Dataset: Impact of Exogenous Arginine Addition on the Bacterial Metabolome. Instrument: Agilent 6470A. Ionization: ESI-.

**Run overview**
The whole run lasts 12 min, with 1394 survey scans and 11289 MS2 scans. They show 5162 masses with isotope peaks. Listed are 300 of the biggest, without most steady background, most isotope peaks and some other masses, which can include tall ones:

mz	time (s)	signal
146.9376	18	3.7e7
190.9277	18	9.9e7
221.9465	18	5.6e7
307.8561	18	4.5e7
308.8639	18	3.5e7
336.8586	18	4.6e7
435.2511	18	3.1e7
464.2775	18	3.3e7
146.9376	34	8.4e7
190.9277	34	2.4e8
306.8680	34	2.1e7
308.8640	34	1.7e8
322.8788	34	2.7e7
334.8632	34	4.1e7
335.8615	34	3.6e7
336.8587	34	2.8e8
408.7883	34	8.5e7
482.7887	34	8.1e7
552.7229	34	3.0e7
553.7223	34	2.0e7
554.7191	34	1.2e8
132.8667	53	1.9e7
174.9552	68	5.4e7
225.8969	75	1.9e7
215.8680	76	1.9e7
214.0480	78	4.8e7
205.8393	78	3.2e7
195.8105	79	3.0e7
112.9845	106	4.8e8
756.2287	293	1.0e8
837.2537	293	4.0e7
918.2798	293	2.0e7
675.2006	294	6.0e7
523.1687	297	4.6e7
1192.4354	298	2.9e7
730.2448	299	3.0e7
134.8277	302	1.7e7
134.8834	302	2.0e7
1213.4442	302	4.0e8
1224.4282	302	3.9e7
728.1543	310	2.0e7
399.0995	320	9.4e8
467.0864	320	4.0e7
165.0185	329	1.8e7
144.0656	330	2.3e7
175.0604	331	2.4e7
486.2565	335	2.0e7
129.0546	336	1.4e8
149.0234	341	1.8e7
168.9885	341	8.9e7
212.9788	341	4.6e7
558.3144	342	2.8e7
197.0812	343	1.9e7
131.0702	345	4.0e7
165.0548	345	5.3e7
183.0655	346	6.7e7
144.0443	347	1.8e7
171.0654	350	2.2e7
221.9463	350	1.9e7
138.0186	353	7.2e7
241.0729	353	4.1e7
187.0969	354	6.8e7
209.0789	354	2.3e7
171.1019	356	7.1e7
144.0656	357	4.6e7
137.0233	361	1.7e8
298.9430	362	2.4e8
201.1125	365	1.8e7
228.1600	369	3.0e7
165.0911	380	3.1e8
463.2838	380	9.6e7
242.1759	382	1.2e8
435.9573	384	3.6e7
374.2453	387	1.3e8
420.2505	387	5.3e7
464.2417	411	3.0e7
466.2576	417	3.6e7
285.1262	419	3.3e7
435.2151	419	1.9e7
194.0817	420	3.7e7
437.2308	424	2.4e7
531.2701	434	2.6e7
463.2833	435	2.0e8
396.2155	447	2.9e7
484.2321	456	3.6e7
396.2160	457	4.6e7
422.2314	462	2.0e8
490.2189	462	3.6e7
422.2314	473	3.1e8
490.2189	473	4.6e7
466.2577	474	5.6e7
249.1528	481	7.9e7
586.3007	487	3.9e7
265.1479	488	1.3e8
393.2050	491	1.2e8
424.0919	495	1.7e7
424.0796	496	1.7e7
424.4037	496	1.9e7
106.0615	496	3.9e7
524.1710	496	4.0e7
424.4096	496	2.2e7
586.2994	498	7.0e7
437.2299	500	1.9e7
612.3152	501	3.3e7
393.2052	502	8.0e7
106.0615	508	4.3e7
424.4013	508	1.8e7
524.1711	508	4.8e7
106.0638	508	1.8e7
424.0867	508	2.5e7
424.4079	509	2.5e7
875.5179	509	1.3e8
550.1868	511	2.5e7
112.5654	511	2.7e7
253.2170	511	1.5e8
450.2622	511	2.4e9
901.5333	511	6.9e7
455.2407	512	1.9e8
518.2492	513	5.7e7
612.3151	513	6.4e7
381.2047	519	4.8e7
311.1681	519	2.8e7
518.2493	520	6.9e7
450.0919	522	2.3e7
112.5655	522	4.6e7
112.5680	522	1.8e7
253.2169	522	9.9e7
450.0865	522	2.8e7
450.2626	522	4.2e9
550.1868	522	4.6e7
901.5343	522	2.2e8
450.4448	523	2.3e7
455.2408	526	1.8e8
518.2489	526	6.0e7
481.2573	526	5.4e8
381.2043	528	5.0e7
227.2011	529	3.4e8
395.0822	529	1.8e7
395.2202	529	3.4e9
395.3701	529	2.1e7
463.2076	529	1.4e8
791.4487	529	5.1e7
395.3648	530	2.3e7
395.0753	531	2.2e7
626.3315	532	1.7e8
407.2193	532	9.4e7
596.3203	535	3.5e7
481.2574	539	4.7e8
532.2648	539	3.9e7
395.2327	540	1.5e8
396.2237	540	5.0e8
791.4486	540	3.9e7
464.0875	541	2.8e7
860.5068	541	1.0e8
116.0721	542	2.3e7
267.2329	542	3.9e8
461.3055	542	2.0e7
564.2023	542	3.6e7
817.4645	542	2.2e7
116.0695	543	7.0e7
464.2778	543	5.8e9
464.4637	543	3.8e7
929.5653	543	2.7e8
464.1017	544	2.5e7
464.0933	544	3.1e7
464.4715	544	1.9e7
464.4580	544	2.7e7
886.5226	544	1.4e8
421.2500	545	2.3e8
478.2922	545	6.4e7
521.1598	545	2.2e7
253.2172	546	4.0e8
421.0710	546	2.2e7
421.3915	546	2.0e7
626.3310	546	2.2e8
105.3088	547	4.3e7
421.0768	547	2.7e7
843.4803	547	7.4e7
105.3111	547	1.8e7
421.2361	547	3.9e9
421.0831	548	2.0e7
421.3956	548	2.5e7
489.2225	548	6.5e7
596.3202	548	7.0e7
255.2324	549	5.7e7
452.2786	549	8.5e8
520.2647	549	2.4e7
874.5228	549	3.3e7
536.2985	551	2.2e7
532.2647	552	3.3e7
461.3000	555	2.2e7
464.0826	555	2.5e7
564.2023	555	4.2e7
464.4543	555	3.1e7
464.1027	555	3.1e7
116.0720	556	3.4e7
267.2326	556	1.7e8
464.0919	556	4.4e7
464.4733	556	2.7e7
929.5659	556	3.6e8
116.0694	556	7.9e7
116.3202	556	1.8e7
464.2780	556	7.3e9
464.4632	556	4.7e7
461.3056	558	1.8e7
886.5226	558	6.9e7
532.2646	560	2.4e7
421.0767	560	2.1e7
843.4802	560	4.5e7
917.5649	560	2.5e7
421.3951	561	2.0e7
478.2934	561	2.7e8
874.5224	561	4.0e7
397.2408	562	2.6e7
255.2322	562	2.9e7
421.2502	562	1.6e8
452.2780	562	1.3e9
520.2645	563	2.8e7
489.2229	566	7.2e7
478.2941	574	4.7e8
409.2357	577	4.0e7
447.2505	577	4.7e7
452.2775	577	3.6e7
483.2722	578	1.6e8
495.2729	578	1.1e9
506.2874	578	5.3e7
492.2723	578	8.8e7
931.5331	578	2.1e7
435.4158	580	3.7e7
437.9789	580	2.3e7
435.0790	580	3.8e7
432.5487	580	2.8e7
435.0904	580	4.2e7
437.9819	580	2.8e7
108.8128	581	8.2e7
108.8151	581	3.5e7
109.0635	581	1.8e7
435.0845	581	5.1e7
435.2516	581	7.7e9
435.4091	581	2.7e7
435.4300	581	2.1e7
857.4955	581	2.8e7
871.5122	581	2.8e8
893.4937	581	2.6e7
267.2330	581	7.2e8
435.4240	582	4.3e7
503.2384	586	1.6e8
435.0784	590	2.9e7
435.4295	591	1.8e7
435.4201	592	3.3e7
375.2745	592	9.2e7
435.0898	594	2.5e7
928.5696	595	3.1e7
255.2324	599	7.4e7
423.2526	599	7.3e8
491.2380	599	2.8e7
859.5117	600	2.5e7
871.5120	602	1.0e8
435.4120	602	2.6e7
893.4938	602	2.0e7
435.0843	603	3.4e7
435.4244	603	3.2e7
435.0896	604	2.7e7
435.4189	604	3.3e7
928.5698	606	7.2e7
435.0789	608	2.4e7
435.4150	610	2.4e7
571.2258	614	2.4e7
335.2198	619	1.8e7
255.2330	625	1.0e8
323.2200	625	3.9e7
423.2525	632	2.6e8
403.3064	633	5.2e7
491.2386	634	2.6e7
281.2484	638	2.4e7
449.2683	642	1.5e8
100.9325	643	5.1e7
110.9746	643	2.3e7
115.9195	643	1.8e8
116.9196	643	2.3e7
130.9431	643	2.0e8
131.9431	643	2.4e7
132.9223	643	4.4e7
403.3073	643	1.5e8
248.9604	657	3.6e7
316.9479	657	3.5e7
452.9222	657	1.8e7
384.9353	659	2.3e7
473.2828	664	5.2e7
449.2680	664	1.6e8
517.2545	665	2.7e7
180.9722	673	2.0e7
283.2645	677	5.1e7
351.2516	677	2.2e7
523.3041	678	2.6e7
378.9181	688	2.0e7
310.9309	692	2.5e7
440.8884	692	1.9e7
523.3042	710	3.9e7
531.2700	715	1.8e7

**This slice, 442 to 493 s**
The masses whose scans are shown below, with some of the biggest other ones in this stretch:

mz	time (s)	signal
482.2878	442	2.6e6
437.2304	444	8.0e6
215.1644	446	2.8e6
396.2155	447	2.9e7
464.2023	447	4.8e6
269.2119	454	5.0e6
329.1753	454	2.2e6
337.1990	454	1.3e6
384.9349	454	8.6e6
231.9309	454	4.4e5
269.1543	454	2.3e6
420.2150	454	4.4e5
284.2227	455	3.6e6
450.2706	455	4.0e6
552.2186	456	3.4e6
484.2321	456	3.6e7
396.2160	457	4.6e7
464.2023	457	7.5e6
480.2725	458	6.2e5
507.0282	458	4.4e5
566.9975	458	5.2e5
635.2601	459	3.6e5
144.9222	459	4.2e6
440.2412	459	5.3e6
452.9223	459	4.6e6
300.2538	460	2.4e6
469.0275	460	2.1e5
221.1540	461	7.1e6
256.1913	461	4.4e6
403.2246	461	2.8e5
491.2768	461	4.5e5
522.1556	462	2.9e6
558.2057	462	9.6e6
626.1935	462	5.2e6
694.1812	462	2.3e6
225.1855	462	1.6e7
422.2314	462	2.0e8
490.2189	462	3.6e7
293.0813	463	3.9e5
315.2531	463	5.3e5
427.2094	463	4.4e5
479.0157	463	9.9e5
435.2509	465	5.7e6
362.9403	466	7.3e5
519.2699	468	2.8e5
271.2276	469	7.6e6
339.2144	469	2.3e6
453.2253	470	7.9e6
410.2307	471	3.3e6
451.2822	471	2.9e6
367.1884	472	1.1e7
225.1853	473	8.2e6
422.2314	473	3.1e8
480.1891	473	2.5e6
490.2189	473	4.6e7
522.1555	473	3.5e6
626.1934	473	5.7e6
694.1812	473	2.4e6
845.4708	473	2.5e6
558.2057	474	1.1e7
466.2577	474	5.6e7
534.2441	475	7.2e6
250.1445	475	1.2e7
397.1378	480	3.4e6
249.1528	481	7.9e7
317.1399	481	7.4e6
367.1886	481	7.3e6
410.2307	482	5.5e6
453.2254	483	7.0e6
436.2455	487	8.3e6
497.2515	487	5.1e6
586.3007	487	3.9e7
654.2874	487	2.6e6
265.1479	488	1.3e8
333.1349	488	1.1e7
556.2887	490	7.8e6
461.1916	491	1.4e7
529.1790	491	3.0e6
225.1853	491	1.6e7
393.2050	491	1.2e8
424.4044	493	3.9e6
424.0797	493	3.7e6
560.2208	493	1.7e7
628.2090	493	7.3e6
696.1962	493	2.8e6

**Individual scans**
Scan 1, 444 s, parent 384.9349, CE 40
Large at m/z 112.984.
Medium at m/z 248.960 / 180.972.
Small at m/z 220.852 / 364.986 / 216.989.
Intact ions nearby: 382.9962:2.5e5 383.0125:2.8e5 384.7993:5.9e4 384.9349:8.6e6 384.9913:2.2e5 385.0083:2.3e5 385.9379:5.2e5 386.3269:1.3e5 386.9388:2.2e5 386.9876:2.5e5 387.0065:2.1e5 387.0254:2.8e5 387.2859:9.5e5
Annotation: Likely salt cluster ion: C6O6F9Na2-.

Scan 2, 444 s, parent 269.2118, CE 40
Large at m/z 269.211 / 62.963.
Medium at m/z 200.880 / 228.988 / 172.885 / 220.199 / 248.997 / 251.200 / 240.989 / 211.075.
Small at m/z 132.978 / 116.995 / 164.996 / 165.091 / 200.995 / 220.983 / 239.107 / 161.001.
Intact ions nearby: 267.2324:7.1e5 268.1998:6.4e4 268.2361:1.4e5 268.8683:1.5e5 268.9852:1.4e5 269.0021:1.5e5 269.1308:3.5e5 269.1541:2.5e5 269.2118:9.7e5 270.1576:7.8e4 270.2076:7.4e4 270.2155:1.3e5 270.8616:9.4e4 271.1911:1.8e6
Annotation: Ion formula C16H29O3-; adduct and structure open. A better scan would help confirm this. The spectrum may be mixed.

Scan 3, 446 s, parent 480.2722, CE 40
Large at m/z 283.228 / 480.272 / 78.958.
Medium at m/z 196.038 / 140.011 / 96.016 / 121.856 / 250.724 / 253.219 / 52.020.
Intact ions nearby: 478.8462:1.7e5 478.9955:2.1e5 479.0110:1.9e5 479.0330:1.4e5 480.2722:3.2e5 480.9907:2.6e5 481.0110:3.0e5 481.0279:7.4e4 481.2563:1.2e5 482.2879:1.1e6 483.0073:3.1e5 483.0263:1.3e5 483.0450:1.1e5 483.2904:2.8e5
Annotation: Ion formula C22H43NO8P-; adduct and structure open.
Annotated peaks:
m/z 52.020 C3H2N-
m/z 78.958 O3P-
m/z 140.011 C2H7NO4P-
m/z 196.038 C5H11NO5P-
m/z 283.228 C17H31O3-
m/z 480.272 C22H43NO8P- (precursor)

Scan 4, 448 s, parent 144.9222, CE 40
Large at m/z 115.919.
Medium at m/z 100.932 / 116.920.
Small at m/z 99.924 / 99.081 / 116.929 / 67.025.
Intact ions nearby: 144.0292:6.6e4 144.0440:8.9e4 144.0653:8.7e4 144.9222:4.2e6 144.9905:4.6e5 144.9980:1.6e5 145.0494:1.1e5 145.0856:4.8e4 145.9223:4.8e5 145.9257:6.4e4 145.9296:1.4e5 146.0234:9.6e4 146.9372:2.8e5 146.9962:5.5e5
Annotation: Likely inorganic or metal-containing ion.

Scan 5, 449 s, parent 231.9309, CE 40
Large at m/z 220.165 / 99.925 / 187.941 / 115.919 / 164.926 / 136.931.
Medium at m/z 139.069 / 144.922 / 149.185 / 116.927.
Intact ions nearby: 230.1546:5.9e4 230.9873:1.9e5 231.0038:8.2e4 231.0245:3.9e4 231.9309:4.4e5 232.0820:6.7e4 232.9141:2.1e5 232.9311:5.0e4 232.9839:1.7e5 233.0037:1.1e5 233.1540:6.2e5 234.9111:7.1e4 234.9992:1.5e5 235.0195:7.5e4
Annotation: Likely inorganic or metal-containing ion.

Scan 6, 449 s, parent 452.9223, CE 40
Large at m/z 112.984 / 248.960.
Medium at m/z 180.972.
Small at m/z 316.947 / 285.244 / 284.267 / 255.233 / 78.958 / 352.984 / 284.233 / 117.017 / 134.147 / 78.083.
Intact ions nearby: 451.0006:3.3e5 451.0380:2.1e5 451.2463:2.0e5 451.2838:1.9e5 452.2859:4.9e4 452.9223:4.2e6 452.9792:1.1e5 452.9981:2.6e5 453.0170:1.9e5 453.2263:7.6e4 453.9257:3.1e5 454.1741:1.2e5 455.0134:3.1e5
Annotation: Likely inorganic or metal-containing ion.

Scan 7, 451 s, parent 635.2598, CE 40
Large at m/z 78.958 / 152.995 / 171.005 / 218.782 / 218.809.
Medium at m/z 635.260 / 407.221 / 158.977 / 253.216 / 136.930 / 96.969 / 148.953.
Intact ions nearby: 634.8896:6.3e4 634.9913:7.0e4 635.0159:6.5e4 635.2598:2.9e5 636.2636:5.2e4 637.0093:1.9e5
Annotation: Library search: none. Ranked ion formulas (unconfirmed): C32H44O11P- 0.24.

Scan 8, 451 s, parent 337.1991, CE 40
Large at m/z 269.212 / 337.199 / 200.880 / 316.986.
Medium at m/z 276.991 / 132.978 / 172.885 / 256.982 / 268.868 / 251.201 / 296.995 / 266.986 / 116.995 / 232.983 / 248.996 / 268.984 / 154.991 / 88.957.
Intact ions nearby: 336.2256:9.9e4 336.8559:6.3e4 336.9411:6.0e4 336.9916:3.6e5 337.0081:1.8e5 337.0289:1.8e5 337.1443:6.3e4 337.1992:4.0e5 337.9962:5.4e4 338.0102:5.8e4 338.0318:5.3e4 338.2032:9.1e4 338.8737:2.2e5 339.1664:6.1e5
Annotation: Ion formula C17H30NaO5-; adduct and structure open. Another ion of the same compound would help confirm this. The spectrum may be mixed.

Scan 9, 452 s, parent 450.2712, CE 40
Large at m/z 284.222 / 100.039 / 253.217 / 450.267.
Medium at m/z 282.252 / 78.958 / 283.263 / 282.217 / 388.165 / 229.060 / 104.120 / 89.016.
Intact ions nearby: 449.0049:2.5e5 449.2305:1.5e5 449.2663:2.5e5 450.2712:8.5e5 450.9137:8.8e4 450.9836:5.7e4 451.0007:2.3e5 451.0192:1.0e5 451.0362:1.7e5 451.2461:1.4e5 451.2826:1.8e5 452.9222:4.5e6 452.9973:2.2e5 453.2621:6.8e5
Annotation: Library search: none. No formula scored well.

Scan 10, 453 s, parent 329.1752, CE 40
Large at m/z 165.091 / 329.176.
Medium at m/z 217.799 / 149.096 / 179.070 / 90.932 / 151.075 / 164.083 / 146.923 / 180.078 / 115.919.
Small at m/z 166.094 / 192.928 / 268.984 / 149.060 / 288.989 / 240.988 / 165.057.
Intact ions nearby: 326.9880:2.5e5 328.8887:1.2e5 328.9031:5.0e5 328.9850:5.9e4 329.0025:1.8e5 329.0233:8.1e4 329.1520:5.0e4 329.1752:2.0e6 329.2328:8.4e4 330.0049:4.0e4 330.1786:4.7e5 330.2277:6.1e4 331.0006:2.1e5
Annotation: Ion C20H25O4-, likely [M-H]- of C20H26O4; structure open.
Annotated peaks:
m/z 149.096 C10H13O-
m/z 151.075 C9H11O2-
m/z 165.091 C10H13O2-
m/z 179.070 C10H11O3-
m/z 329.176 C20H25O4- (precursor)

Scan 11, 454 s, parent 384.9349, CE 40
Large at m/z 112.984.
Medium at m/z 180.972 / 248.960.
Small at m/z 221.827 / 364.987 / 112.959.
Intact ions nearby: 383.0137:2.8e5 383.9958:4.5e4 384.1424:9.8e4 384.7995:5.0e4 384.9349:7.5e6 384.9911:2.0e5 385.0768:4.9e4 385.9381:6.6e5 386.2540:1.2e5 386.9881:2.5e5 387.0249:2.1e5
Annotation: Likely salt cluster ion: C6O6F9Na2-.

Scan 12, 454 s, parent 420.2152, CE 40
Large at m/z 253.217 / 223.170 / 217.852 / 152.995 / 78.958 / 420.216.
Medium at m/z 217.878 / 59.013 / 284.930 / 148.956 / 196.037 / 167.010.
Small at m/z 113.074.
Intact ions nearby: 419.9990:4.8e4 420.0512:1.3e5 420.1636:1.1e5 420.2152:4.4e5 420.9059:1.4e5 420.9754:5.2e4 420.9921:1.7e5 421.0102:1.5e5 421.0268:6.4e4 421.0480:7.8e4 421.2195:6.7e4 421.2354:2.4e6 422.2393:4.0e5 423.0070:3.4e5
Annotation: Level 3: LPE 14:2 | C19H36NO7P | [M-H]-.
Annotated peaks:
m/z 59.013 C2H3O2-
m/z 78.958 O3P-
m/z 152.995 C3H6O5P-
m/z 167.010 C4H8O5P-
m/z 196.037 C5H11NO5P-
m/z 223.170 C14H23O2-
m/z 420.216 C19H35NO7P- (precursor)

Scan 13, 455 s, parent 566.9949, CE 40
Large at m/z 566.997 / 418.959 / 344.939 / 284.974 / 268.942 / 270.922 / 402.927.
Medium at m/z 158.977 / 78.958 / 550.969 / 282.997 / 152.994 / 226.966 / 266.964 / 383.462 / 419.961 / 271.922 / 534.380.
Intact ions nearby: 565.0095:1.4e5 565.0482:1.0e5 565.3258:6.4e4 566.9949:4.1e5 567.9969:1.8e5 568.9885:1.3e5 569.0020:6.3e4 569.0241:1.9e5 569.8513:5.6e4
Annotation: Likely inorganic or metal-containing ion.

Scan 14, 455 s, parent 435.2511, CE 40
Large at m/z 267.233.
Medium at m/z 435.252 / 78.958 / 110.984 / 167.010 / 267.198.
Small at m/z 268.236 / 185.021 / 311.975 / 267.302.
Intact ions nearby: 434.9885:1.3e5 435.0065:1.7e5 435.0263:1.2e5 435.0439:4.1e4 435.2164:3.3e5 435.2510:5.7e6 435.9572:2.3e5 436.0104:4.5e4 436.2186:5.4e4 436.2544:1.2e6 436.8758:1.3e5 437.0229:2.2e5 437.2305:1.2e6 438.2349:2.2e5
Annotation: [M-H]- of LPA 18:1, C21H41O7P.
Annotated peaks:
m/z 78.958 O3P-
m/z 110.984 CH4O4P-
m/z 167.010 C4H8O5P-
m/z 267.233 C17H31O2-
m/z 435.252 C21H40O7P- (precursor)

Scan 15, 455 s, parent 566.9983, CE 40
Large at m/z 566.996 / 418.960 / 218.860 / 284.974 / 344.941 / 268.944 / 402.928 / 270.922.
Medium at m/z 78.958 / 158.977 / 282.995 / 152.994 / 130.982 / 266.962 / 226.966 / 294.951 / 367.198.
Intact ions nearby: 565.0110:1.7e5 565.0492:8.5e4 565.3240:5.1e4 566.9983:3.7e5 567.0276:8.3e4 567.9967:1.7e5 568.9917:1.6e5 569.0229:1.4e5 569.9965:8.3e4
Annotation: Likely inorganic or metal-containing ion.

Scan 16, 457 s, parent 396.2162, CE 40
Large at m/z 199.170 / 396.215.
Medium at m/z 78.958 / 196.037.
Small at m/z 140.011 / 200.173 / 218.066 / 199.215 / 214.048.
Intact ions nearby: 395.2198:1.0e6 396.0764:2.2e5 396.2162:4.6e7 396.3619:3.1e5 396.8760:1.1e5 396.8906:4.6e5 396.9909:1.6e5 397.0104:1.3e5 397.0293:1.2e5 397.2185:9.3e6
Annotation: Fragments are those of a lysophosphatidylethanolamine. Mass fits LPE 12:0, C17H36NO7P, as [M-H]-.
Annotated peaks:
m/z 78.958 O3P-
m/z 196.037 C5H11NO5P-
m/z 199.170 C12H23O2-
m/z 396.215 C17H35NO7P- (precursor)

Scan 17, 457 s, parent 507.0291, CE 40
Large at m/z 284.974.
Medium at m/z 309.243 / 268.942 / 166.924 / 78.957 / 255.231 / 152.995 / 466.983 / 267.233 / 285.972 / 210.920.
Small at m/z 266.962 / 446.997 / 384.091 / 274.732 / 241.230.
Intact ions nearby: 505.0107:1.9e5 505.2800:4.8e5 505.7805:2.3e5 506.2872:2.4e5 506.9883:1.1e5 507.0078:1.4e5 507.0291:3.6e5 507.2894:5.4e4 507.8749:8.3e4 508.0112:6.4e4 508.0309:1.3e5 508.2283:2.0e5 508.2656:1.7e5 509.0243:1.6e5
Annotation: Likely inorganic or metal-containing ion. The spectrum may be mixed.

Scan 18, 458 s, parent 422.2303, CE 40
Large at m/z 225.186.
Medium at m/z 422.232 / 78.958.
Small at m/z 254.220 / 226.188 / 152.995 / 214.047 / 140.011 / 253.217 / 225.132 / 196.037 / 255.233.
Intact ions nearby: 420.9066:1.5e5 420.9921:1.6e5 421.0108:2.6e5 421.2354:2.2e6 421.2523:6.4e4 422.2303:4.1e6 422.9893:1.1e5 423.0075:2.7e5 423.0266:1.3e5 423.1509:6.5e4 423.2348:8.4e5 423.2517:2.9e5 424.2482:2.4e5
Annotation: [M-H]- of LPE 14:1, C19H38NO7P (rule-based lipid annotation).
Annotated peaks:
m/z 78.958 O3P-
m/z 225.186 C14H25O2-
m/z 422.232 C19H37NO7P- (precursor)

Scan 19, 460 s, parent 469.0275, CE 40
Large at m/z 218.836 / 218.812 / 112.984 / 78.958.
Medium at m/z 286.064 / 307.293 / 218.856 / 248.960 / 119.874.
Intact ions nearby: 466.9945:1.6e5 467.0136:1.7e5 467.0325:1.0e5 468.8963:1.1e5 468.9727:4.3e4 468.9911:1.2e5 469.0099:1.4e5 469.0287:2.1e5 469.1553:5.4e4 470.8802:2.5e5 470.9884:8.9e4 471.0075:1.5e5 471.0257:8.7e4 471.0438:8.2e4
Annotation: Likely inorganic or metal-containing ion. The spectrum may be mixed.

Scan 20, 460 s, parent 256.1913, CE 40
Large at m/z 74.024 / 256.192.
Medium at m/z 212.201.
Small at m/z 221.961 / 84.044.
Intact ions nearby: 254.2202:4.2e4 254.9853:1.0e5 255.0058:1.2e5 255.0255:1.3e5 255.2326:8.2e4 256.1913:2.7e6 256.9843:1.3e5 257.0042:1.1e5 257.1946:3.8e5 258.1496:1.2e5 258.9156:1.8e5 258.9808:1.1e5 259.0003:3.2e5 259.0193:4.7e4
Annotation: [M-H]- of C14H27NO3: N-Lauroylglycine, CCCCCCCCCCCC(=O)NCC(=O)O, or an isomer much like it.
Annotated peaks:
m/z 74.024 C2H4NO2-
m/z 212.201 C13H26NO-
m/z 256.192 C14H26NO3- (precursor)

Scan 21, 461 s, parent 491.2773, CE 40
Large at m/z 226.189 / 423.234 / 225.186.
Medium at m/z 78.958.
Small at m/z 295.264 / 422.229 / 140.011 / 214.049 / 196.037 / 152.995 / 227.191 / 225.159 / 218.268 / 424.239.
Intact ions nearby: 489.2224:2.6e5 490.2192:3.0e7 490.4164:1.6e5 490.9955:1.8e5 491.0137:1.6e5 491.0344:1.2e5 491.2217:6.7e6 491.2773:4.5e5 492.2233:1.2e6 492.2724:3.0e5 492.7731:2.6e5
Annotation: Ion formula probably C24H44O8P-. The spectrum may be mixed.

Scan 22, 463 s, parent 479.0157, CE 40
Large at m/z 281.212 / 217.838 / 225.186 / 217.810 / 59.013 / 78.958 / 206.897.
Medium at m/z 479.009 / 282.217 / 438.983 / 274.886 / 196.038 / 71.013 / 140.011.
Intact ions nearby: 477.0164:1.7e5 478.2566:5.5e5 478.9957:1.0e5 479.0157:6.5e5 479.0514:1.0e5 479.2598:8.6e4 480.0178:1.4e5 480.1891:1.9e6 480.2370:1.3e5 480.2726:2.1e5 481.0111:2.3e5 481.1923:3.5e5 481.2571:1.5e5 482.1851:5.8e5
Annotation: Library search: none. No formula scored well.

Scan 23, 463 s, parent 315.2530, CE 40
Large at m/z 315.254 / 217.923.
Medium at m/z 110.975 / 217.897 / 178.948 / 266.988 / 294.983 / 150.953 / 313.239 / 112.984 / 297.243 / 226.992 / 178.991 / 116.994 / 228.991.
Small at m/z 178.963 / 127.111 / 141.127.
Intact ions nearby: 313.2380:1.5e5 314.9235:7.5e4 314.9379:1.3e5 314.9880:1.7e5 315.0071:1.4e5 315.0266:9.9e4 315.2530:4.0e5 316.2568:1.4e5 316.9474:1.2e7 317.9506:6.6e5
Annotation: Ion formula probably C18H35O4-. The call may need more than this one scan. The spectrum may be mixed.

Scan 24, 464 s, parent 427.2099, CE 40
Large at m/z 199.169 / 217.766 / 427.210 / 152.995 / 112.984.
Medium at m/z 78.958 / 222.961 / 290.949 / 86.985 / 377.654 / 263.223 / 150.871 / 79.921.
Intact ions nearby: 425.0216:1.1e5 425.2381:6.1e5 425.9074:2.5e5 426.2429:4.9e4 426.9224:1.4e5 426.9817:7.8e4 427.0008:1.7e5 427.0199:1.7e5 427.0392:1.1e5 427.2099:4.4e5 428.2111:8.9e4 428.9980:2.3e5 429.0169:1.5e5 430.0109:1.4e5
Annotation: Ion formula C18H36O9P-; adduct and structure open. The spectrum may be mixed.

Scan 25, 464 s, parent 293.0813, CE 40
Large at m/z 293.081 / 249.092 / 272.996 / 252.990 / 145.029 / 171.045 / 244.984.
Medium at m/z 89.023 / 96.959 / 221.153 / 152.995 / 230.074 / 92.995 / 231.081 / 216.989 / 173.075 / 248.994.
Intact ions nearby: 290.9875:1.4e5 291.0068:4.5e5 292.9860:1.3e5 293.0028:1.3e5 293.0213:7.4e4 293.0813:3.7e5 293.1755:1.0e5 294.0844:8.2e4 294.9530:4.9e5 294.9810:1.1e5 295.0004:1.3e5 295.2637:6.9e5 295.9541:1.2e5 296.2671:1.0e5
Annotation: Ion formula C18H13O4-; adduct and structure open. The spectrum may be mixed.

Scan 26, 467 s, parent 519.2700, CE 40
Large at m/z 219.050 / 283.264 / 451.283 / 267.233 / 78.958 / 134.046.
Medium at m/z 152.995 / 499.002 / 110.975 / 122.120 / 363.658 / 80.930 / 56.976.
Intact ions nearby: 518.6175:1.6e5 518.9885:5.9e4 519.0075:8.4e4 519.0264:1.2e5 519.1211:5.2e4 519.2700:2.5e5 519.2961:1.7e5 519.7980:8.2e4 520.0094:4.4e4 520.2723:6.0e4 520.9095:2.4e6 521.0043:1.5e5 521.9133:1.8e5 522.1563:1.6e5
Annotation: Ion formula probably C23H45NaO9P-. Another ion of the same compound would help confirm this. The spectrum may be mixed.
Annotated peaks:
m/z 78.958 O3P-
m/z 267.233 C17H31O2-
m/z 283.264 C18H35O2-
m/z 451.283 C22H44O7P-

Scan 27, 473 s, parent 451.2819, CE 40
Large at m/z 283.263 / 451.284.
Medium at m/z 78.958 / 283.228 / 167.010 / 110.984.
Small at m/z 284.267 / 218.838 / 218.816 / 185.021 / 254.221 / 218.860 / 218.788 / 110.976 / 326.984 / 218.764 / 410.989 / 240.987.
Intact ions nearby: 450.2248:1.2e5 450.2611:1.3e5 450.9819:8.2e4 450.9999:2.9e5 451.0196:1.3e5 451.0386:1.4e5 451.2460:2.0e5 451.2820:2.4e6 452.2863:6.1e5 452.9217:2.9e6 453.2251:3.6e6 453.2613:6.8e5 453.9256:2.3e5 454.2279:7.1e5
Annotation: [M-H]- of C22H45O7P; probably CCCCCCCCCCCCCCCCCC(=O)OCC(O)COP(=O)(O)OC or a near isomer. Class: Glycerophospholipids.
Annotated peaks:
m/z 78.958 O3P-
m/z 110.984 CH4O4P-
m/z 167.010 C4H8O5P-
m/z 283.228 C17H31O3-
m/z 283.263 C18H35O2-
m/z 451.284 C22H44O7P- (precursor)

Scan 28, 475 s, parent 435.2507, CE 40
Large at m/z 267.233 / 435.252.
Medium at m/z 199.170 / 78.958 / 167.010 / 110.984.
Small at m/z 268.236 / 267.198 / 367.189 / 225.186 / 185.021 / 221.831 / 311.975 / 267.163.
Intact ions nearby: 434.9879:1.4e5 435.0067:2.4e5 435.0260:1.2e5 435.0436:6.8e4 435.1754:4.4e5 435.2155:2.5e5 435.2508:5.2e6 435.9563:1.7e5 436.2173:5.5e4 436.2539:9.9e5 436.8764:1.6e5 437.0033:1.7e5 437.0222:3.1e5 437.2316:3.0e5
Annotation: Ion formula C21H40O7P-; adduct and structure open.
Annotated peaks:
m/z 78.958 O3P-
m/z 110.984 CH4O4P-
m/z 167.010 C4H8O5P-
m/z 199.170 C12H23O2-
m/z 267.233 C17H31O2-
m/z 435.252 C21H40O7P- (precursor)

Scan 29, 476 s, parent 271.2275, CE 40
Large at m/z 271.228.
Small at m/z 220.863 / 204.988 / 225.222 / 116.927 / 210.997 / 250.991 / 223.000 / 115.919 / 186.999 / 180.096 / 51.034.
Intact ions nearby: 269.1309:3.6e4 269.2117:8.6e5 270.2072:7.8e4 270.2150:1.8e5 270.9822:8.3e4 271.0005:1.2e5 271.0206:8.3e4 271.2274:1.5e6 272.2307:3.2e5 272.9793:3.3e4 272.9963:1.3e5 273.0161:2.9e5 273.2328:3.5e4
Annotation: Ion formula probably C16H31O3-.

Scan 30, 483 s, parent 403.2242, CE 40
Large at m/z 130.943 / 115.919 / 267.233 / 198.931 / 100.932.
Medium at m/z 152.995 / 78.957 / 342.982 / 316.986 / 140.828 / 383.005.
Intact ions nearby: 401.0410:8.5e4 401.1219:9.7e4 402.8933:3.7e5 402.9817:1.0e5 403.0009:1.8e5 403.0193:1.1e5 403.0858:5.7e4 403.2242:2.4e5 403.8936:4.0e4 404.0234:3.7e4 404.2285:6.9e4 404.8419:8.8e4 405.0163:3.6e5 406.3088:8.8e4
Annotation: Ion formula probably C20H36O6P-. Much of the strong signal is not assigned to this ion. The spectrum may be mixed.

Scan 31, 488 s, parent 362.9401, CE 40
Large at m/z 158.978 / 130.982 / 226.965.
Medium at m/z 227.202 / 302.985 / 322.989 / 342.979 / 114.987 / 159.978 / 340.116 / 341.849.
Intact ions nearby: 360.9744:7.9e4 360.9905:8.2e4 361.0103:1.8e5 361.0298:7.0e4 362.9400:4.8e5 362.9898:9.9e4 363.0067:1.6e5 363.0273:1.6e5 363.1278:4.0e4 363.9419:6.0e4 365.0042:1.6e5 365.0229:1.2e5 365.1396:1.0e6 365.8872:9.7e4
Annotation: Likely inorganic or metal-containing ion.

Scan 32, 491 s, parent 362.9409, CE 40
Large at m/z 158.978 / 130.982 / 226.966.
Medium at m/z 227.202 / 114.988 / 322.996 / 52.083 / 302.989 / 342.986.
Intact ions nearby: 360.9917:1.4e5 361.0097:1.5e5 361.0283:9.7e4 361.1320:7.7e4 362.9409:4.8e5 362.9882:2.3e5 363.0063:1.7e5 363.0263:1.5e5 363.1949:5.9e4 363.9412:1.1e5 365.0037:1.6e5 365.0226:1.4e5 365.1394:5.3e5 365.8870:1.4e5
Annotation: Likely inorganic or metal-containing ion. The spectrum may be mixed.

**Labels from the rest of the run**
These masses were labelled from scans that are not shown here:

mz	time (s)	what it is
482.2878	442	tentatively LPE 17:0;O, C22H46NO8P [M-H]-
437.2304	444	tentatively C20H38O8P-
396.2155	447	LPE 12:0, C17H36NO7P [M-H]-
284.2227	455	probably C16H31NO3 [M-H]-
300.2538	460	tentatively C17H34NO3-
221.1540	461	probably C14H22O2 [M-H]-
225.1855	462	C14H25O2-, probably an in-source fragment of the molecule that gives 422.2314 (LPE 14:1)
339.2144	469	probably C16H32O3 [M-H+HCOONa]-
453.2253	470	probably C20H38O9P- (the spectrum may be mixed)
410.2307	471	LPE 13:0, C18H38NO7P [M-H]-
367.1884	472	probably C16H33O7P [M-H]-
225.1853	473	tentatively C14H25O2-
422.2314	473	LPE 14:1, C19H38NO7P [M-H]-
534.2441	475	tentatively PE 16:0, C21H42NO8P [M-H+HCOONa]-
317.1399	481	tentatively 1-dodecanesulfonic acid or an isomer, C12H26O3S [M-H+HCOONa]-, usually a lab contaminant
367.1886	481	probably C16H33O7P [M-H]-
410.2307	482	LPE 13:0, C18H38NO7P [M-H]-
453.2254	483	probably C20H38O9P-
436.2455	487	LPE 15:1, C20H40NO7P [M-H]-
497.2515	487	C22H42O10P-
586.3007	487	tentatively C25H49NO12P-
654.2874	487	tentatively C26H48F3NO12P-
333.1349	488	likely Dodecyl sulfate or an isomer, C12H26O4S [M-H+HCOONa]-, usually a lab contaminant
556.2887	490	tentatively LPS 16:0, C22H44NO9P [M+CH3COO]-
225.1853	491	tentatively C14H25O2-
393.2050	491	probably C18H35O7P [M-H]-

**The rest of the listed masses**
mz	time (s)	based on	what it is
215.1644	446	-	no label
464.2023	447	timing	probably [M-H+HCOONa]- of the molecule that gives 396.2155 (LPE 12:0)
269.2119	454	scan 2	probably C16H29O3- (the spectrum may be mixed)
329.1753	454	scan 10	probably C20H26O4 [M-H]-
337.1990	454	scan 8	probably C17H30NaO5- (the spectrum may be mixed)
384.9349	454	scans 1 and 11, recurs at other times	probably a salt cluster ion (perhaps background, or a peak's tail)
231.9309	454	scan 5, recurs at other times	probably an inorganic or metal-containing ion (perhaps background, or a peak's tail)
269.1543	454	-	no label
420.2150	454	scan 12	LPE 14:2, C19H36NO7P [M-H]-
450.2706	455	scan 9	no label
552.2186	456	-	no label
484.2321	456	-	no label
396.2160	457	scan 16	LPE 12:0, C17H36NO7P [M-H]-
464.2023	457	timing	probably [M-H+HCOONa]- of the molecule that gives 396.2160 (LPE 12:0)
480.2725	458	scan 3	C22H43NO8P-
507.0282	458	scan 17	probably an inorganic or metal-containing ion
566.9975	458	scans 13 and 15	probably an inorganic or metal-containing ion
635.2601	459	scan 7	no label
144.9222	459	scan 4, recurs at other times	probably an inorganic or metal-containing ion (perhaps background, or a peak's tail)
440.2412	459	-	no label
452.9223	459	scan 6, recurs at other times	probably an inorganic or metal-containing ion (perhaps background, or a peak's tail)
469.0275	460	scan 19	probably an inorganic or metal-containing ion
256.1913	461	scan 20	N-Lauroylglycine or an isomer, C14H27NO3 [M-H]-
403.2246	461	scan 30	tentatively C20H36O6P- (the spectrum may be mixed)
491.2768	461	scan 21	tentatively C24H44O8P- (the spectrum may be mixed)
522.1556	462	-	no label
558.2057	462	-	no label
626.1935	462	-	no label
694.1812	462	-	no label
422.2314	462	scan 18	LPE 14:1, C19H38NO7P [M-H]-
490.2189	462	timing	probably [M-H+HCOONa]- of the molecule that gives 422.2314 (LPE 14:1)
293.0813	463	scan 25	probably C18H13O4- (the spectrum may be mixed)
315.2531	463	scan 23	tentatively C18H35O4- (the spectrum may be mixed)
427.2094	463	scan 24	probably C18H36O9P- (the spectrum may be mixed)
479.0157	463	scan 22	no label
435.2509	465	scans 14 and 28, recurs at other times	LPA 18:1, C21H41O7P [M-H]- (perhaps background, or a peak's tail)
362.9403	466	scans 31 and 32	probably an inorganic or metal-containing ion
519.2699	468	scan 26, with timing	probably [M-H+HCOONa]- of the molecule that gives 451.2822 (likely CCCCCCCCCCCCCCCCCC(=O)OCC(O)COP(=O)(O)OC or an isomer)
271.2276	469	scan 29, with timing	probably [M-H]- of the molecule that gives 339.2144 (C16H32O3)
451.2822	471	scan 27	likely CCCCCCCCCCCCCCCCCC(=O)OCC(O)COP(=O)(O)OC or an isomer, C22H45O7P [M-H]-
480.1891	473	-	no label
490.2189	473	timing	probably [M-H+HCOONa]- of the molecule that gives 422.2314 (LPE 14:1)
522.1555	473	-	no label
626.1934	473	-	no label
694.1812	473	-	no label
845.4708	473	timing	probably [2M-H]- of the molecule that gives 422.2314 (LPE 14:1)
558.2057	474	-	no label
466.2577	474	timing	probably [M-H]- of the molecule that gives 534.2441 (tentatively PE 16:0)
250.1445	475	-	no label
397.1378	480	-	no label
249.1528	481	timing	probably [M-H]- of the molecule that gives 317.1399 (tentatively 1-dodecanesulfonic acid or an isomer), usually a lab contaminant
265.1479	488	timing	probably [M-H]- of the molecule that gives 333.1349 (likely Dodecyl sulfate or an isomer), usually a lab contaminant
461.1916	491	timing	probably [M-H+HCOONa]- of the molecule that gives 393.2050 (C18H35O7P)
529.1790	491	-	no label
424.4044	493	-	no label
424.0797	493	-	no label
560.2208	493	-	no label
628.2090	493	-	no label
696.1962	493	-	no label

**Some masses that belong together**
- At 447 s, 2 masses probably come from one molecule, LPE 12:0 (C17H36NO7P): 396.2155 [M-H]- and 464.2023 [M-H+HCOONa]-.
- At 457 s, 2 masses probably come from one molecule, LPE 12:0 (C17H36NO7P): 396.2160 [M-H]- and 464.2023 [M-H+HCOONa]-.
- At 462 s, 3 masses probably come from one molecule, LPE 14:1 (C19H38NO7P): 422.2314 [M-H]-, 490.2189 [M-H+HCOONa]- and 225.1855 fragment.
- At 469 s, 2 masses probably come from one molecule, C16H32O3: 339.2144 [M-H+HCOONa]- and 271.2276 [M-H]-.
- At 471 s, 2 masses probably come from one molecule, likely CCCCCCCCCCCCCCCCCC(=O)OCC(O)COP(=O)(O)OC or an isomer (C22H45O7P): 451.2822 [M-H]- and 519.2699 [M-H+HCOONa]-.
- At 473 s, 3 masses probably come from one molecule, LPE 14:1 (C19H38NO7P): 422.2314 [M-H]-, 490.2189 [M-H+HCOONa]- and 845.4708 [2M-H]-.
- At 475 s, 2 masses probably come from one molecule, tentatively PE 16:0 (C21H42NO8P): 534.2441 [M-H+HCOONa]- and 466.2577 [M-H]-.
- At 481 s, 2 masses probably come from one molecule, tentatively 1-dodecanesulfonic acid or an isomer (C12H26O3S), usually a lab contaminant: 317.1399 [M-H+HCOONa]- and 249.1528 [M-H]-.
- At 488 s, 2 masses probably come from one molecule, likely Dodecyl sulfate or an isomer (C12H26O4S), usually a lab contaminant: 333.1349 [M-H+HCOONa]- and 265.1479 [M-H]-.
- At 491 s, 2 masses probably come from one molecule, C18H35O7P: 393.2050 [M-H]- and 461.1916 [M-H+HCOONa]-.